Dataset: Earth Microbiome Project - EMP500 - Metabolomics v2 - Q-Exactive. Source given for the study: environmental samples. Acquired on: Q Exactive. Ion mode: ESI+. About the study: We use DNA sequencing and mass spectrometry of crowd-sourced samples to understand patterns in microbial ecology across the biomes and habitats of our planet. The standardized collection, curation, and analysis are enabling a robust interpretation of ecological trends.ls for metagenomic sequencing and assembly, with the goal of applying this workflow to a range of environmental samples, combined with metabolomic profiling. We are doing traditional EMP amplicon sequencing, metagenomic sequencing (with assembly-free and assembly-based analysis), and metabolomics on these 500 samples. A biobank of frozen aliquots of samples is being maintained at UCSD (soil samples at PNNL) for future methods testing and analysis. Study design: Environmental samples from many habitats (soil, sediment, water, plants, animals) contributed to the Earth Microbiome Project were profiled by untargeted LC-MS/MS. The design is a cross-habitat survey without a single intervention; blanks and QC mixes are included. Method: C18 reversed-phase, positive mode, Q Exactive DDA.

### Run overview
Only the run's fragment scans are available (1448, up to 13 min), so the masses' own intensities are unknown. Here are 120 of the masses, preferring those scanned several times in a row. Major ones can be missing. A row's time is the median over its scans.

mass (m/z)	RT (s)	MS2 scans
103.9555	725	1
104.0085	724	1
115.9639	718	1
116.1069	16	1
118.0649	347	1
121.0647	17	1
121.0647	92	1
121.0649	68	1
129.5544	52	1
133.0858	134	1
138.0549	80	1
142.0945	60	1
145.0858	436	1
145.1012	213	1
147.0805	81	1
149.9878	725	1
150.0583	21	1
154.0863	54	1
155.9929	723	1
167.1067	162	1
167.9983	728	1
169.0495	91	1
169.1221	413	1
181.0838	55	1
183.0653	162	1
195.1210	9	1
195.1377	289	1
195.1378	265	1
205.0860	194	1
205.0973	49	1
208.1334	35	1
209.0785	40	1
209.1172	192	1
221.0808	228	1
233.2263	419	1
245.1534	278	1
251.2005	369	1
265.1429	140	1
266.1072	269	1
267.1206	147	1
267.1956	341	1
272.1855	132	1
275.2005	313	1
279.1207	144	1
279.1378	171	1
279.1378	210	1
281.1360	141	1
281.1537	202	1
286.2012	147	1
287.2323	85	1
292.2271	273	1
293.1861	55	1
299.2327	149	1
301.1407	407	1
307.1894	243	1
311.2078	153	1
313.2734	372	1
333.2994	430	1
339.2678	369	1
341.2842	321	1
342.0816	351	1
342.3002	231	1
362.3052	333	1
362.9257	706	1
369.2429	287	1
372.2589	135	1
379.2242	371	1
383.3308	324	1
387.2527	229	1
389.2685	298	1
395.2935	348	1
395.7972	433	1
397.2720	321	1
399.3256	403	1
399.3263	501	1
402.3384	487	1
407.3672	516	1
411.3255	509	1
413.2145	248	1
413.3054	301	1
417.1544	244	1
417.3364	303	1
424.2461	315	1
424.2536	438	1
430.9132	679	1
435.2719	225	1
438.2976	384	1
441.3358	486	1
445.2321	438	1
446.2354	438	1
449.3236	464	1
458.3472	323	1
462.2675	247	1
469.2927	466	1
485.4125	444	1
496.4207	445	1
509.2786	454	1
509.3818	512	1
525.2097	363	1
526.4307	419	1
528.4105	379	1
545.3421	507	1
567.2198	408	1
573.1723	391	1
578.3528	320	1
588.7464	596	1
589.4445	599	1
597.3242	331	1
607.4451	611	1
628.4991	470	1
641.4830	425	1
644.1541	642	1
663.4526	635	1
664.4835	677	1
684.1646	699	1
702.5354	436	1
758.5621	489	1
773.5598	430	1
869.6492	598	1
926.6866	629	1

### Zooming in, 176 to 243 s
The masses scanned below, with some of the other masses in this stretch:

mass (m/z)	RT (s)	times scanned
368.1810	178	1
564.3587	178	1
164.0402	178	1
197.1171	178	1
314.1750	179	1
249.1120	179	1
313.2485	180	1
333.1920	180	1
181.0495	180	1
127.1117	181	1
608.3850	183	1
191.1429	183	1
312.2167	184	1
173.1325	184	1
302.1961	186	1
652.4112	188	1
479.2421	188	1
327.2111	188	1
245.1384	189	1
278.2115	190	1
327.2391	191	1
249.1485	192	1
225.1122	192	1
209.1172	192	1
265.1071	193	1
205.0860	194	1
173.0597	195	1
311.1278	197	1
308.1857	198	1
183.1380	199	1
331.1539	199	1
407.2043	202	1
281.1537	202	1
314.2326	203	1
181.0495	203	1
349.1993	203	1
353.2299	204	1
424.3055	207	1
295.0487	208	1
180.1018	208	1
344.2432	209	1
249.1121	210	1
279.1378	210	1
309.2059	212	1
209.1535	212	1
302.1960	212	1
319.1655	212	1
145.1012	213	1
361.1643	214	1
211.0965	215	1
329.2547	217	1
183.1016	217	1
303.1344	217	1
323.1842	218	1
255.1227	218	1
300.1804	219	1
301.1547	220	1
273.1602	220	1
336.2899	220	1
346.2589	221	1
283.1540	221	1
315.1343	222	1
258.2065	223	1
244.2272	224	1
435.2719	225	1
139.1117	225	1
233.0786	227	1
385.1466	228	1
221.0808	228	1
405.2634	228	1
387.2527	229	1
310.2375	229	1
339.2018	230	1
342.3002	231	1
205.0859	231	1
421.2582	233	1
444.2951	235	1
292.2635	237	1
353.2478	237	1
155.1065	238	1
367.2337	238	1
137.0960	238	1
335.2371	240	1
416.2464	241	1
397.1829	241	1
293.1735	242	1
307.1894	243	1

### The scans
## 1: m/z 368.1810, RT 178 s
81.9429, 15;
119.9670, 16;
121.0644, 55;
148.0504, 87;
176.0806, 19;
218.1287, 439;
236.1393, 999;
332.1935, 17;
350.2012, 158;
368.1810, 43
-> Ion C17H26N3O6+, likely [M+H]+ of C17H25N3O6; structure open. Estimated probability 0.96.
Chance of each structure for C17H25N3O6 [M+H]+:
- CCCCCC(O)c1cnc2ccn(C3OC(CO)C(O)C3O)c(=O)n12 (in silico) (15%)
- other (85%)
Annotated peaks:
- 368.1810 C17H26N3O6+ (precursor)
- 236.1393 C12H18N3O2+
- 218.1287 C12H16N3O+
- 148.0504 C7H6N3O+
- 121.0644 C8H9O+

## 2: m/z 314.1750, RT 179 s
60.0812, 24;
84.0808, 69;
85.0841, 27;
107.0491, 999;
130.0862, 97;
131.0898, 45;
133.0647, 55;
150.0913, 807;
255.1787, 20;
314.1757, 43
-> Tentative composition C19H24NO3+. Estimated probability 0.80.
Annotated peaks:
- 314.1757 C19H24NO3+ (precursor)
- 150.0913 C9H12NO+
- 133.0647 C9H9O+
- 130.0862 C6H12NO2+
- 107.0491 C7H7O+
- 84.0808 C5H10N+

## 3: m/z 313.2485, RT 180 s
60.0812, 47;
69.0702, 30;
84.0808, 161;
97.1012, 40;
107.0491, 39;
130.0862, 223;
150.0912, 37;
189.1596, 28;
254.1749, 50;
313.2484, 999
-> Composition C17H33N2O3+; not identified further. Estimated probability 0.93.
Annotated peaks:
- 313.2484 C17H33N2O3+ (precursor)
- 254.1749 C14H24NO3+ (loss of C3H9N)
- 189.1596 C9H21N2O2+
- 150.0912 C9H12NO+
- 130.0862 C6H12NO2+
- 107.0491 C7H7O+
- 97.1012 C7H13+
- 84.0808 C5H10N+
- 69.0702 C5H9+
- 60.0812 C3H10N+

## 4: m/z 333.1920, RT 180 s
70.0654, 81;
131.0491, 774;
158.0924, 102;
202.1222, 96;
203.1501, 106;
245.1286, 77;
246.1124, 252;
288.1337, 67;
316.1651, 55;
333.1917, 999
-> Ion C17H25N4O3+, likely [M+H]+ of C17H24N4O3; structure open. Estimated probability 0.82.
Annotated peaks:
- 333.1917 C17H25N4O3+ (precursor)
- 316.1651 C17H22N3O3+ (loss of NH3)
- 288.1337 C15H18N3O3+ (loss of C2H7N)
- 246.1124 C14H16NO3+ (loss of C3H9N3)
- 245.1286 C14H17N2O2+ (loss of C3H8N2O)
- 203.1501 C8H19N4O2+
- 202.1222 C13H16NO+
- 158.0924 C6H12N3O2+
- 131.0491 C9H7O+
- 70.0654 C4H8N+

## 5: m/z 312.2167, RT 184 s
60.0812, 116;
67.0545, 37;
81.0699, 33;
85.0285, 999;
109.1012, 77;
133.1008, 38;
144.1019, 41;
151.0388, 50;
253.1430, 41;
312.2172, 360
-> CAR 10:2, C17H29NO4, [M+H]+; acylcarnitine by its class-specific fragments.
Annotated peaks:
- 312.2172 C17H30NO4+ (precursor)
- 253.1430 C14H21O4+ (loss of C3H9N)
- 151.0388 C8H7O3+
- 144.1019 C7H14NO2+
- 109.1012 C8H13+
- 85.0285 C4H5O2+
- 60.0812 C3H10N+

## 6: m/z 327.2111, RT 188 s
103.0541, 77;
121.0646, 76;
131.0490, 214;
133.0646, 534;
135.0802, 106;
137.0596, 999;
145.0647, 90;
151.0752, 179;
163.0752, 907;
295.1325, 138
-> Low-mass fragments fit 135.0802 C9H11O+, 121.0646 C8H9O+, 103.0541 C8H7+.

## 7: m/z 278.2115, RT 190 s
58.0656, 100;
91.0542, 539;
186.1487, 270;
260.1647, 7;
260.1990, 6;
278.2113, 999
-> Ion C17H28NO2+, likely [M]+ of C17H28NO2; structure open. Estimated probability 0.91. Class: Benzene and substituted derivatives.
Chance of each structure for C17H28NO2 [M]+:
- C[N+](C)(CCCCCCCC(=O)O)Cc1ccccc1 (in silico) (24%)
- other (76%)
Annotated peaks:
- 278.2113 C17H28NO2+ (precursor)
- 186.1487 C10H20NO2+ (loss of C7H8)
- 91.0542 C7H7+
- 58.0656 C3H8N+

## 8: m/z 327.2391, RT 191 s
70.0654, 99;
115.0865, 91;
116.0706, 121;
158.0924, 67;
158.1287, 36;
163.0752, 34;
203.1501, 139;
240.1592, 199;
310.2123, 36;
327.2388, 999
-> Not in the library, but it fragments like FA 8:1 amide of arginine offset by +28.0313 = +C2H4. 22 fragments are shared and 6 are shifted. That gives C16H30N4O3 ([M+H]+). Most simply C2H4 more (chain two carbons longer, or two methyls), position undetermined. The link is tentative.
Annotated peaks:
- 327.2388 C16H31N4O3+ (precursor)
- 310.2123 C16H28N3O3+ (loss of NH3)
- 240.1592 C13H22NO3+ (loss of C3H9N3)
- 203.1501 C8H19N4O2+
- 158.1287 C7H16N3O+
- 158.0924 C6H12N3O2+
- 116.0706 C5H10NO2+
- 115.0865 C5H11N2O+
- 70.0654 C4H8N+

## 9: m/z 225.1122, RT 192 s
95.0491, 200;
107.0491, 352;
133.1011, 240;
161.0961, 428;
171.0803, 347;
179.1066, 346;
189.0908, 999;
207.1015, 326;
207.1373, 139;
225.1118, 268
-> Ion C12H17O4+, likely [M+H]+ of C12H16O4; structure open. Estimated probability 0.81.
Annotated peaks:
- 225.1118 C12H17O4+ (precursor)
- 207.1015 C12H15O3+ (loss of H2O)
- 189.0908 C12H13O2+ (loss of 2 H2O)
- 179.1066 C11H15O2+ (loss of CH2O2)
- 171.0803 C12H11O+ (loss of 3 H2O)
- 161.0961 C11H13O+ (loss of CH2O2 + H2O)
- 133.1011 C10H13+ (loss of C2H4O4)
- 107.0491 C7H7O+
- 95.0491 C6H7O+

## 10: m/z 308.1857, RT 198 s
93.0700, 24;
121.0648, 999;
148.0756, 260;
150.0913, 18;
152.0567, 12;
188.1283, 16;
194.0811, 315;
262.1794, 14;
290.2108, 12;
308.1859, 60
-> Ion C17H26NO4+, likely [M+H]+ of C17H25NO4; structure open. Estimated probability 0.99. Class: Carboxylic acids and derivatives.
Chance of each structure for C17H25NO4 [M+H]+:
- CCCCCC(=O)CC(NCCc1ccc(O)cc1)C(=O)O (in silico) (17%)
- other (83%)
Annotated peaks:
- 308.1859 C17H26NO4+ (precursor)
- 194.0811 C10H12NO3+
- 148.0756 C9H10NO+
- 121.0648 C8H9O+

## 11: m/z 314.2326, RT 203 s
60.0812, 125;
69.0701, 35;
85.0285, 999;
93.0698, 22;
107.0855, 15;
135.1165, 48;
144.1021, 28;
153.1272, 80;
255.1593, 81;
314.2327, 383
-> C17H32NO4, seen as [M]+: CAR 10:1.
Annotated peaks:
- 314.2327 C17H32NO4+ (precursor)
- 255.1593 C14H23O4+ (loss of C3H9N)
- 153.1272 C10H17O+
- 135.1165 C10H15+
- 85.0285 C4H5O2+
- 60.0812 C3H10N+

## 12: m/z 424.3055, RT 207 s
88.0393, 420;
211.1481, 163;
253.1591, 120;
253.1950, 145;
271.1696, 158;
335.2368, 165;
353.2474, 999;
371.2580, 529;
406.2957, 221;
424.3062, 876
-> Composition C24H42NO5+; not identified further. Estimated probability 0.98. Class: Steroids and steroid derivatives.
Chance of each structure:
- CC(CCC(=O)O)C1CCC2C3C(O)CC4CC(O)CC(N)C4(C)C3CC(O)C12C as [M+H]+ (6%)
- 3-alpha-7-beta-12-keto, CC(CCC(=O)O)C1CCC2C3C(O)CC4CC(O)CCC4(C)C3CC(=O)C12C as [M+NH4]+ (4%)
- other (90%)
Annotated peaks:
- 424.3062 C24H42NO5+ (precursor)
- 406.2957 C24H40NO4+ (loss of H2O)
- 371.2580 C24H35O3+ (loss of 2 H2O + NH3)
- 353.2474 C24H33O2+
- 335.2368 C24H31O+
- 211.1481 C16H19+
- 88.0393 C3H6NO2+

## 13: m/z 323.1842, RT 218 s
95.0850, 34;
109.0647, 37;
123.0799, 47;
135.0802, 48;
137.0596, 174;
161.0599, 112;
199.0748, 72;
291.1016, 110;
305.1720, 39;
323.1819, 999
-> Low-mass fragments fit 137.0596 C8H9O2+, 135.0802 C9H11O+, 123.0799 C8H11O+, 109.0647 C7H9O+, 95.0850 C7H11+.

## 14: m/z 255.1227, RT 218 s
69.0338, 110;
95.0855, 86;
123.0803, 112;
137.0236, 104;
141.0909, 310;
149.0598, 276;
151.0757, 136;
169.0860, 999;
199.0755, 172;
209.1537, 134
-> Ion C13H19O5+, likely [M+H]+ of C13H18O5; structure open. Estimated probability 0.83.
Annotated peaks:
- 169.0860 C9H13O3+ (loss of C4H6O2)
- 151.0757 C9H11O2+
- 149.0598 C9H9O2+
- 141.0909 C8H13O2+
- 137.0236 C7H5O3+
- 123.0803 C8H11O+
- 95.0855 C7H11+
- 69.0338 C4H5O+

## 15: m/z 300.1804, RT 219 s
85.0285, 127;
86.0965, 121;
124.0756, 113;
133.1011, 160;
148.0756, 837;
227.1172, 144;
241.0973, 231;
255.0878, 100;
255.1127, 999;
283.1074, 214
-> Tentative composition C15H26NO5+.

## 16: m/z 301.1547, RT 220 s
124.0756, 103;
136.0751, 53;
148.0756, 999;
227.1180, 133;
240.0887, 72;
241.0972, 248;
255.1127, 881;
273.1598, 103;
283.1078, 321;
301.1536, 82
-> Composition C17H21N2O3+; not identified further. A better scan would help confirm this. Estimated probability 0.95.
Annotated peaks:
- 301.1536 C17H21N2O3+ (precursor)
- 273.1598 C16H21N2O2+ (loss of CO)
- 255.1127 C15H15N2O2+ (loss of C2H6O)
- 241.0972 C14H13N2O2+ (loss of C3H8O)
- 227.1180 C14H15N2O+ (loss of C3H6O2)
- 148.0756 C9H10NO+
- 136.0751 C8H10NO+
- 124.0756 C7H10NO+

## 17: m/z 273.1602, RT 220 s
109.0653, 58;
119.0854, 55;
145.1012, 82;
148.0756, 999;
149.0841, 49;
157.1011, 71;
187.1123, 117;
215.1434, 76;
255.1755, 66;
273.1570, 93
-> Tentative composition C16H21N2O2+. A better scan would help confirm this. Estimated probability 0.63.
Annotated peaks:
- 273.1570 C16H21N2O2+ (precursor)
- 215.1434 C15H19O+ (loss of CH2N2O)
- 187.1123 C13H15O+ (loss of C3H6N2O)
- 157.1011 C12H13+
- 148.0756 C9H10NO+
- 145.1012 C11H13+
- 119.0854 C9H11+
- 109.0653 C7H9O+

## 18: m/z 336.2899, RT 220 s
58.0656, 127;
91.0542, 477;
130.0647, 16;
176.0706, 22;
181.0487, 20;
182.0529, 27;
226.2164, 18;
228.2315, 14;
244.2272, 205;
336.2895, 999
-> Ion C21H38NO2+, likely [M]+ of C21H38NO2; structure open. Estimated probability 0.91. Class: Benzene and substituted derivatives.
Chance of each structure for C21H38NO2 [M]+:
- C[N+](C)(CCCCCCCCCCC(O)CO)Cc1ccccc1 (in silico) (18%)
- other (82%)
Annotated peaks:
- 336.2895 C21H38NO2+ (precursor)
- 244.2272 C14H30NO2+ (loss of C7H8)
- 91.0542 C7H7+
- 58.0656 C3H8N+

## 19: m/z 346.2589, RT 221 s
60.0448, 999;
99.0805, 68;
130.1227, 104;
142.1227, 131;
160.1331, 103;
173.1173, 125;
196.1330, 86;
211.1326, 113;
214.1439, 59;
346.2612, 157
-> Ion C18H36NO5+, likely [M+H]+ of C18H35NO5; structure open. A better scan would help confirm this. Estimated probability 0.87.
Annotated peaks:
- 346.2612 C18H36NO5+ (precursor)
- 214.1439 C11H20NO3+
- 173.1173 C9H17O3+
- 160.1331 C8H18NO2+
- 142.1227 C8H16NO+
- 130.1227 C7H16NO+
- 99.0805 C6H11O+
- 60.0448 C2H6NO+

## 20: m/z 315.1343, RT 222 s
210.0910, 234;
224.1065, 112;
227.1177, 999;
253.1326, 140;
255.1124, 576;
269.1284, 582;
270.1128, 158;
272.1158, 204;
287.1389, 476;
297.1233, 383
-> Ion C17H19N2O4+, likely [M+H]+ of C17H18N2O4; structure open. Estimated probability 0.94.
Chance of each structure for C17H18N2O4 [M+H]+:
- C=CC1=C(C)C(=O)NC1=Cc1[nH]c(C=O)c(CCC(=O)O)c1C (18%)
- C=CC1=C(C)C(=Cc2[nH]c(C=O)c(CCC(=O)O)c2C)NC1=O (9%)
- other (73%)
Annotated peaks:
- 297.1233 C17H17N2O3+ (loss of H2O)
- 287.1389 C16H19N2O3+ (loss of CO)
- 272.1158 C15H16N2O3+•
- 270.1128 C16H16NO3+ (loss of CH3NO)
- 269.1284 C16H17N2O2+ (loss of CH2O2)
- 255.1124 C15H15N2O2+ (loss of C2H4O2)
- 253.1326 C16H17N2O+ (loss of CH2O3)
- 227.1177 C14H15N2O+ (loss of C3H4O3)
- 224.1065 C15H14NO+ (loss of C2H5NO3)
- 210.0910 C14H12NO+

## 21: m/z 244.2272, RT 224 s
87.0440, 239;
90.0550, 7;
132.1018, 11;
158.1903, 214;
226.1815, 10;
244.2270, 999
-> [M]+ of C14H30NO2, probably 3-carboxypropyl-dimethyl-octylazanium, CCCCCCCC[N+](C)(C)CCCC(=O)O. Estimated probability 0.78.
Chance of each structure for C14H30NO2 [M]+:
- 3-carboxypropyl-dimethyl-octylazanium, CCCCCCCC[N+](C)(C)CCCC(=O)O (78%)
- other (22%)
Annotated peaks:
- 244.2270 C14H30NO2+ (precursor)
- 158.1903 C10H24N+ (loss of C4H6O2)
- 132.1018 C6H14NO2+
- 87.0440 C4H7O2+ (piece *CCCC(=O)O)

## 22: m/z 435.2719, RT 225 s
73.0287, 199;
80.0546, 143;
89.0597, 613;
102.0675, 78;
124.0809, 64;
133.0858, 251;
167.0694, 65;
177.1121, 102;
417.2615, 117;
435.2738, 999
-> Tentative composition C23H40NaO6+. A better scan would help confirm this. Estimated probability 0.77.
Annotated peaks:
- 435.2738 C23H40NaO6+ (precursor)
- 417.2615 C23H38NaO5+ (loss of H2O)
- 167.0694 C9H11O3+
- 73.0287 C3H5O2+

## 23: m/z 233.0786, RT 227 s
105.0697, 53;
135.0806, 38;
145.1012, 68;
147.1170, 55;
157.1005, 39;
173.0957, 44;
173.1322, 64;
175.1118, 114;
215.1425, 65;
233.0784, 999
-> Tentative composition C11H14NaO4+. Estimated probability 0.59.
Annotated peaks:
- 233.0784 C11H14NaO4+ (precursor)
- 135.0806 C9H11O+ (loss of C2H3NaO3)
- 105.0697 C8H9+

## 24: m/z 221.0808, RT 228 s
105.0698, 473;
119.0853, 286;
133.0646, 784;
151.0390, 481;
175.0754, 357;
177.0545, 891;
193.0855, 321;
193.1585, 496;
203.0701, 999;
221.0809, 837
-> Composition C12H13O4+; not identified further. Estimated probability 1.00.
Annotated peaks:
- 221.0809 C12H13O4+ (precursor)
- 203.0701 C12H11O3+ (loss of H2O)
- 193.0855 C11H13O3+ (loss of CO)
- 177.0545 C10H9O3+ (loss of C2H4O)
- 175.0754 C11H11O2+ (loss of CH2O2)
- 151.0390 C8H7O3+ (loss of C4H6O)
- 133.0646 C9H9O+ (loss of C3H4O3)
- 119.0853 C9H11+
- 105.0698 C8H9+

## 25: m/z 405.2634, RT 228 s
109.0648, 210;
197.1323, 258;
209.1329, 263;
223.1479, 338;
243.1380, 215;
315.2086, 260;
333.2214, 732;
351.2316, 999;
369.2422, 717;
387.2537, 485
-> Ion C24H37O5+, likely [M+H]+ of C24H36O5; structure open. Estimated probability 0.83.
Chance of each structure for C24H36O5 [M+H]+:
- 12alpha-hydroxy-3,7-diketocholanic acid, CC(CCC(=O)O)C1CCC2C3C(=O)CC4CC(=O)CCC4(C)C3CC(O)C12C (15%)
- 3alpha,12alpha-Dihydroxy-6-oxo-5beta-chol-7-en-24-oic Acid, CC(CCC(=O)O)C1CCC2C3=CC(=O)C4CC(O)CCC4(C)C3CC(O)C21C (9%)
- 6,7-diketolithocholic acid, CC(CCC(=O)O)C1CCC2C3C(=O)C(=O)C4CC(O)CCC4(C)C3CCC12C (4%)
- 3alpha-Hydroxy-1,7-dioxo-5beta-cholan-24-oic Acid, CC(CCC(=O)O)C1CCC2C3C(=O)CC4CC(O)CC(=O)C4(C)C3CCC12C (4%)
- 2beta,3beta-Dihydroxy-6-oxo-5alpha-chol-7-en-24-oic acid, CC(CCC(=O)O)C1CCC2C3=CC(=O)C4CC(O)C(O)CC4(C)C3CCC21C (3%)
- other (65%)
Annotated peaks:
- 387.2537 C24H35O4+ (loss of H2O)
- 369.2422 C24H33O3+ (loss of 2 H2O)
- 351.2316 C24H31O2+ (loss of 3 H2O)
- 333.2214 C24H29O+
- 243.1380 C16H19O2+
- 209.1329 C16H17+
- 197.1323 C15H17+
- 109.0648 C7H9O+

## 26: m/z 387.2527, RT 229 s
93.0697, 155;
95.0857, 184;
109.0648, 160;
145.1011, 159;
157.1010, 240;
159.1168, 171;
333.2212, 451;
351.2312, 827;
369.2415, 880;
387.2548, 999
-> Elutes with scan 25, and the two masses fit one molecule, C24H36O5, as [M+H]+ there and [M+H-H2O]+ here. So this ion is probably C24H35O4+.
Annotated peaks:
- 387.2548 C24H35O4+ (precursor)
- 333.2212 C24H29O+ (loss of 3 H2O)
- 159.1168 C12H15+
- 157.1010 C12H13+
- 145.1011 C11H13+
- 95.0857 C7H11+
- 93.0697 C7H9+

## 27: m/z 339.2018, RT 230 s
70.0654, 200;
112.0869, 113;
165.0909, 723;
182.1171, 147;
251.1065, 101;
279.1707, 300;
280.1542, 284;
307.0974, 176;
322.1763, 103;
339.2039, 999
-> Neutral losses: NH3 to 322.1763. Candidate ion formulas, none certain: C16H27N4O4+, score 0.71. If right, neutral C16H26N4O4, [M+H]+. Under C16H27N4O4+: fragments: 322.1763 C16H24N3O4+, 280.1542 C15H22NO4+, 279.1707 C15H23N2O3+, 182.1171 C10H16NO2+, 165.0909 C10H13O2+, 112.0869 C5H10N3+, 70.0654 C4H8N+.

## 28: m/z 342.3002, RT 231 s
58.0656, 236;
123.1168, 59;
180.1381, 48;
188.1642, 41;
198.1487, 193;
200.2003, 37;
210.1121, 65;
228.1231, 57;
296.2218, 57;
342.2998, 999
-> Tentative composition C20H40NO3+. Estimated probability 0.84.
Annotated peaks:
- 342.2998 C20H40NO3+ (precursor)
- 200.2003 C12H26NO+
- 198.1487 C11H20NO2+
- 188.1642 C10H22NO2+
- 180.1381 C11H18NO+
- 123.1168 C9H15+
- 58.0656 C3H8N+

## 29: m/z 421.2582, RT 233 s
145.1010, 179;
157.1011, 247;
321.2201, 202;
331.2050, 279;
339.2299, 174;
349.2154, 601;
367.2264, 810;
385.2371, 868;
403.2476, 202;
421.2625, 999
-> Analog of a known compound (CC(CCC(=O)O)C1CCC2C3C(=O)C(O)C4CC(O)CCC4(C)C3CCC12C); mass difference +13.9793, +O -H2. (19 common, 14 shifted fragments) That gives C24H36O6 ([M+H]+). The link is tentative.
Annotated peaks:
- 421.2625 C24H37O6+ (precursor)
- 403.2476 C24H35O5+ (loss of H2O)
- 385.2371 C24H33O4+ (loss of 2 H2O)
- 367.2264 C24H31O3+ (loss of 3 H2O)
- 349.2154 C24H29O2+
- 331.2050 C24H27O+
- 321.2201 C23H29O+
- 157.1011 C12H13+
- 145.1010 C11H13+

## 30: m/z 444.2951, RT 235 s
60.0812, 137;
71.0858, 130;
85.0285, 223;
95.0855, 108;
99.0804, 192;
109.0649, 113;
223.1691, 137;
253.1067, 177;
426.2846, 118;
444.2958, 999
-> Ion C23H42NO7+, likely [M+H]+ of C23H41NO7; structure open. Estimated probability 0.81. Class: Fatty Acyls.
Annotated peaks:
- 444.2958 C23H42NO7+ (precursor)
- 426.2846 C23H40NO6+ (loss of H2O)
- 223.1691 C14H23O2+
- 109.0649 C7H9O+
- 99.0804 C6H11O+
- 95.0855 C7H11+
- 85.0285 C4H5O2+
- 71.0858 C5H11+
- 60.0812 C3H10N+

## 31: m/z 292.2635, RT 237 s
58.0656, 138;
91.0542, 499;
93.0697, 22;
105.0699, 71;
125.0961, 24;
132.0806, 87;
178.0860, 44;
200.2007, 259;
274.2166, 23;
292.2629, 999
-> Ion C19H34NO+, likely [M]+ of C19H34NO; structure open. Estimated probability 0.91.
Chance of each structure for C19H34NO [M]+:
- C[N+](C)(CCCCCCCCCCO)Cc1ccccc1 (in silico) (22%)
- other (78%)
Annotated peaks:
- 292.2629 C19H34NO+ (precursor)
- 200.2007 C12H26NO+ (loss of C7H8)
- 132.0806 C9H10N+
- 125.0961 C8H13O+
- 105.0699 C8H9+
- 93.0697 C7H9+
- 91.0542 C7H7+
- 58.0656 C3H8N+

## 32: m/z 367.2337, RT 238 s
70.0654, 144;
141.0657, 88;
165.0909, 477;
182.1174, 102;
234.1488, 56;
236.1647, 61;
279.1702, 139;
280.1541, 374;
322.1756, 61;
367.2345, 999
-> Ion C18H31N4O4+, likely [M+H]+ of C18H30N4O4; structure open. Estimated probability 0.96.
Annotated peaks:
- 367.2345 C18H31N4O4+ (precursor)
- 322.1756 C16H24N3O4+ (loss of C2H7N)
- 280.1541 C15H22NO4+ (loss of C3H9N3)
- 279.1702 C15H23N2O3+ (loss of C3H8N2O)
- 236.1647 C14H22NO2+
- 234.1488 C14H20NO2+
- 182.1174 C10H16NO2+
- 165.0909 C10H13O2+
- 141.0657 C6H9N2O2+
- 70.0654 C4H8N+

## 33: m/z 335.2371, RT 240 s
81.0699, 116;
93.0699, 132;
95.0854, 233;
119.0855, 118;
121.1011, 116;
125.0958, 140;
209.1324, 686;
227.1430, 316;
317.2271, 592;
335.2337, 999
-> Tentative composition C24H31O+. Estimated probability 0.85.
Annotated peaks:
- 335.2337 C24H31O+ (precursor)
- 317.2271 C24H29+ (loss of H2O)
- 227.1430 C16H19O+
- 209.1324 C16H17+
- 125.0958 C8H13O+
- 121.1011 C9H13+
- 119.0855 C9H11+
- 95.0854 C7H11+
- 93.0699 C7H9+
- 81.0699 C6H9+

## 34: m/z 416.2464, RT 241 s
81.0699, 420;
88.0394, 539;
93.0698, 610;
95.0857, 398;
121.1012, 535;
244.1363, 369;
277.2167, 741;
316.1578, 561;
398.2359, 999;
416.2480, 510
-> Ion C21H38NO5S+, likely [M+H]+ of C21H37NO5S; structure open. Estimated probability 0.79.
Chance of each structure for C21H37NO5S [M+H]+:
- CCCCCC(O)C(C=C=CCCCCCCCC(=O)O)SCC(N)C(=O)O (in silico) (10%)
- other (90%)
Annotated peaks:
- 416.2480 C21H38NO5S+ (precursor)
- 398.2359 C21H36NO4S+ (loss of H2O)
- 316.1578 C15H26NO4S+
- 277.2167 C18H29O2+
- 244.1363 C12H22NO2S+
- 121.1012 C9H13+
- 95.0857 C7H11+
- 93.0698 C7H9+
- 88.0394 C3H6NO2+
- 81.0699 C6H9+

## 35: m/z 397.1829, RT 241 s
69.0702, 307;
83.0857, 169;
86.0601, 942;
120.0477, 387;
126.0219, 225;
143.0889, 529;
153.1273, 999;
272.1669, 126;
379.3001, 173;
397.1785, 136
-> Tentative composition C18H30NaO8+. This spectrum alone may not be enough to confirm it.

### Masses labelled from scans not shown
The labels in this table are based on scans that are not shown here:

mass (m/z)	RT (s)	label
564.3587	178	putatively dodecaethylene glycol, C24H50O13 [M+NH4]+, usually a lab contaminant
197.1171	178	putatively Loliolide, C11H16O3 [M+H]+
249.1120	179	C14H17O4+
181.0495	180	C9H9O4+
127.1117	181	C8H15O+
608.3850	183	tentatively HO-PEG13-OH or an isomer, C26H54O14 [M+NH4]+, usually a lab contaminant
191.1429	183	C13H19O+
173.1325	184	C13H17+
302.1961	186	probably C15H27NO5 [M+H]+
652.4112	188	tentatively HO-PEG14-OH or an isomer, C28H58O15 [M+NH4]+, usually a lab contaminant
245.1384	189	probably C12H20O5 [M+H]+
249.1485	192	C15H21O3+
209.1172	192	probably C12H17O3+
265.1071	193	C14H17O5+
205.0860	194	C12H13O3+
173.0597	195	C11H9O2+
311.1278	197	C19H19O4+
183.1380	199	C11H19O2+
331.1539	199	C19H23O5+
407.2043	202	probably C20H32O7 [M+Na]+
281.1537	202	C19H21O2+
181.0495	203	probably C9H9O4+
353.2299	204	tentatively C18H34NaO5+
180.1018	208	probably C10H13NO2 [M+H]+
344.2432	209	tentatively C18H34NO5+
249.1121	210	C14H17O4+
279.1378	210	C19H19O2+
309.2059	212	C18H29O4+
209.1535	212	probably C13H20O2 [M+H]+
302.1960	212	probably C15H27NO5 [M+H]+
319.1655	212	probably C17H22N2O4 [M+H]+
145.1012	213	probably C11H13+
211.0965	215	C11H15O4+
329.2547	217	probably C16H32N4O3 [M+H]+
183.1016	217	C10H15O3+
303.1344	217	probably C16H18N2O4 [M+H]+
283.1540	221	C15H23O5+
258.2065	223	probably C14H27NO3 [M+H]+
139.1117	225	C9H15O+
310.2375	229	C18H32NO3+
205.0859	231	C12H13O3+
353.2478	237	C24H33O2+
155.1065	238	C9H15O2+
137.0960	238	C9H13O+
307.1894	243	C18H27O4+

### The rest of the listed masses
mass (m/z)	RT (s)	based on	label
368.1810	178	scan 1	probably C17H25N3O6 [M+H]+
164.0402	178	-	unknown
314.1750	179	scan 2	tentatively C19H24NO3+
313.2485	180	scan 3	C17H33N2O3+
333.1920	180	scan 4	probably C17H24N4O3 [M+H]+
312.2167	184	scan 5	CAR 10:2, C17H29NO4 [M+H]+
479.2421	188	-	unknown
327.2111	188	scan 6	unknown
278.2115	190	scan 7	probably C17H28NO2 [M]+
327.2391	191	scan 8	probably C16H30N4O3 [M+H]+
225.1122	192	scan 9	probably C12H16O4 [M+H]+
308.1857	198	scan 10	probably C17H25NO4 [M+H]+
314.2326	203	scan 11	putatively CAR 10:1, C17H32NO4 [M]+
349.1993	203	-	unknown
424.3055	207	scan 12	C24H42NO5+
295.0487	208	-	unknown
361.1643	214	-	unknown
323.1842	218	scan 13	unknown
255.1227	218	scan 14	probably C13H18O5 [M+H]+
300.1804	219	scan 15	tentatively C15H26NO5+
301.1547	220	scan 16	probably C17H21N2O3+
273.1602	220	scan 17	tentatively C16H21N2O2+
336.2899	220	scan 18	probably C21H38NO2 [M]+
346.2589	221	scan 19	probably C18H35NO5 [M+H]+
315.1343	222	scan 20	probably C17H18N2O4 [M+H]+
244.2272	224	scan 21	likely 3-carboxypropyl-dimethyl-octylazanium, C14H30NO2 [M]+, usually a lab contaminant
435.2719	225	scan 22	tentatively C23H40NaO6+
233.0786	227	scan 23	tentatively C11H14NaO4+
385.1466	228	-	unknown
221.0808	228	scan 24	C12H13O4+
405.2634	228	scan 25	probably C24H36O5 [M+H]+
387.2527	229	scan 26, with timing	probably [M+H-H2O]+ of the molecule that gives 405.2634 (C24H36O5)
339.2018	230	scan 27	unknown
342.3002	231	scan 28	tentatively C20H40NO3+
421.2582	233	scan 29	probably C24H36O6 [M+H]+
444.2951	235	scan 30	probably C23H41NO7 [M+H]+
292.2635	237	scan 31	probably C19H34NO [M]+
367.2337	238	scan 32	probably C18H30N4O4 [M+H]+
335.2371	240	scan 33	tentatively C24H31O+
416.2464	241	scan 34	probably C21H37NO5S [M+H]+
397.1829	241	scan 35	tentatively C18H30NaO8+
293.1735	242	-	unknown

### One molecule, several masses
- At 228 s, 2 masses probably come from one molecule, C24H36O5: 405.2634 [M+H]+ and 387.2527 [M+H-H2O]+.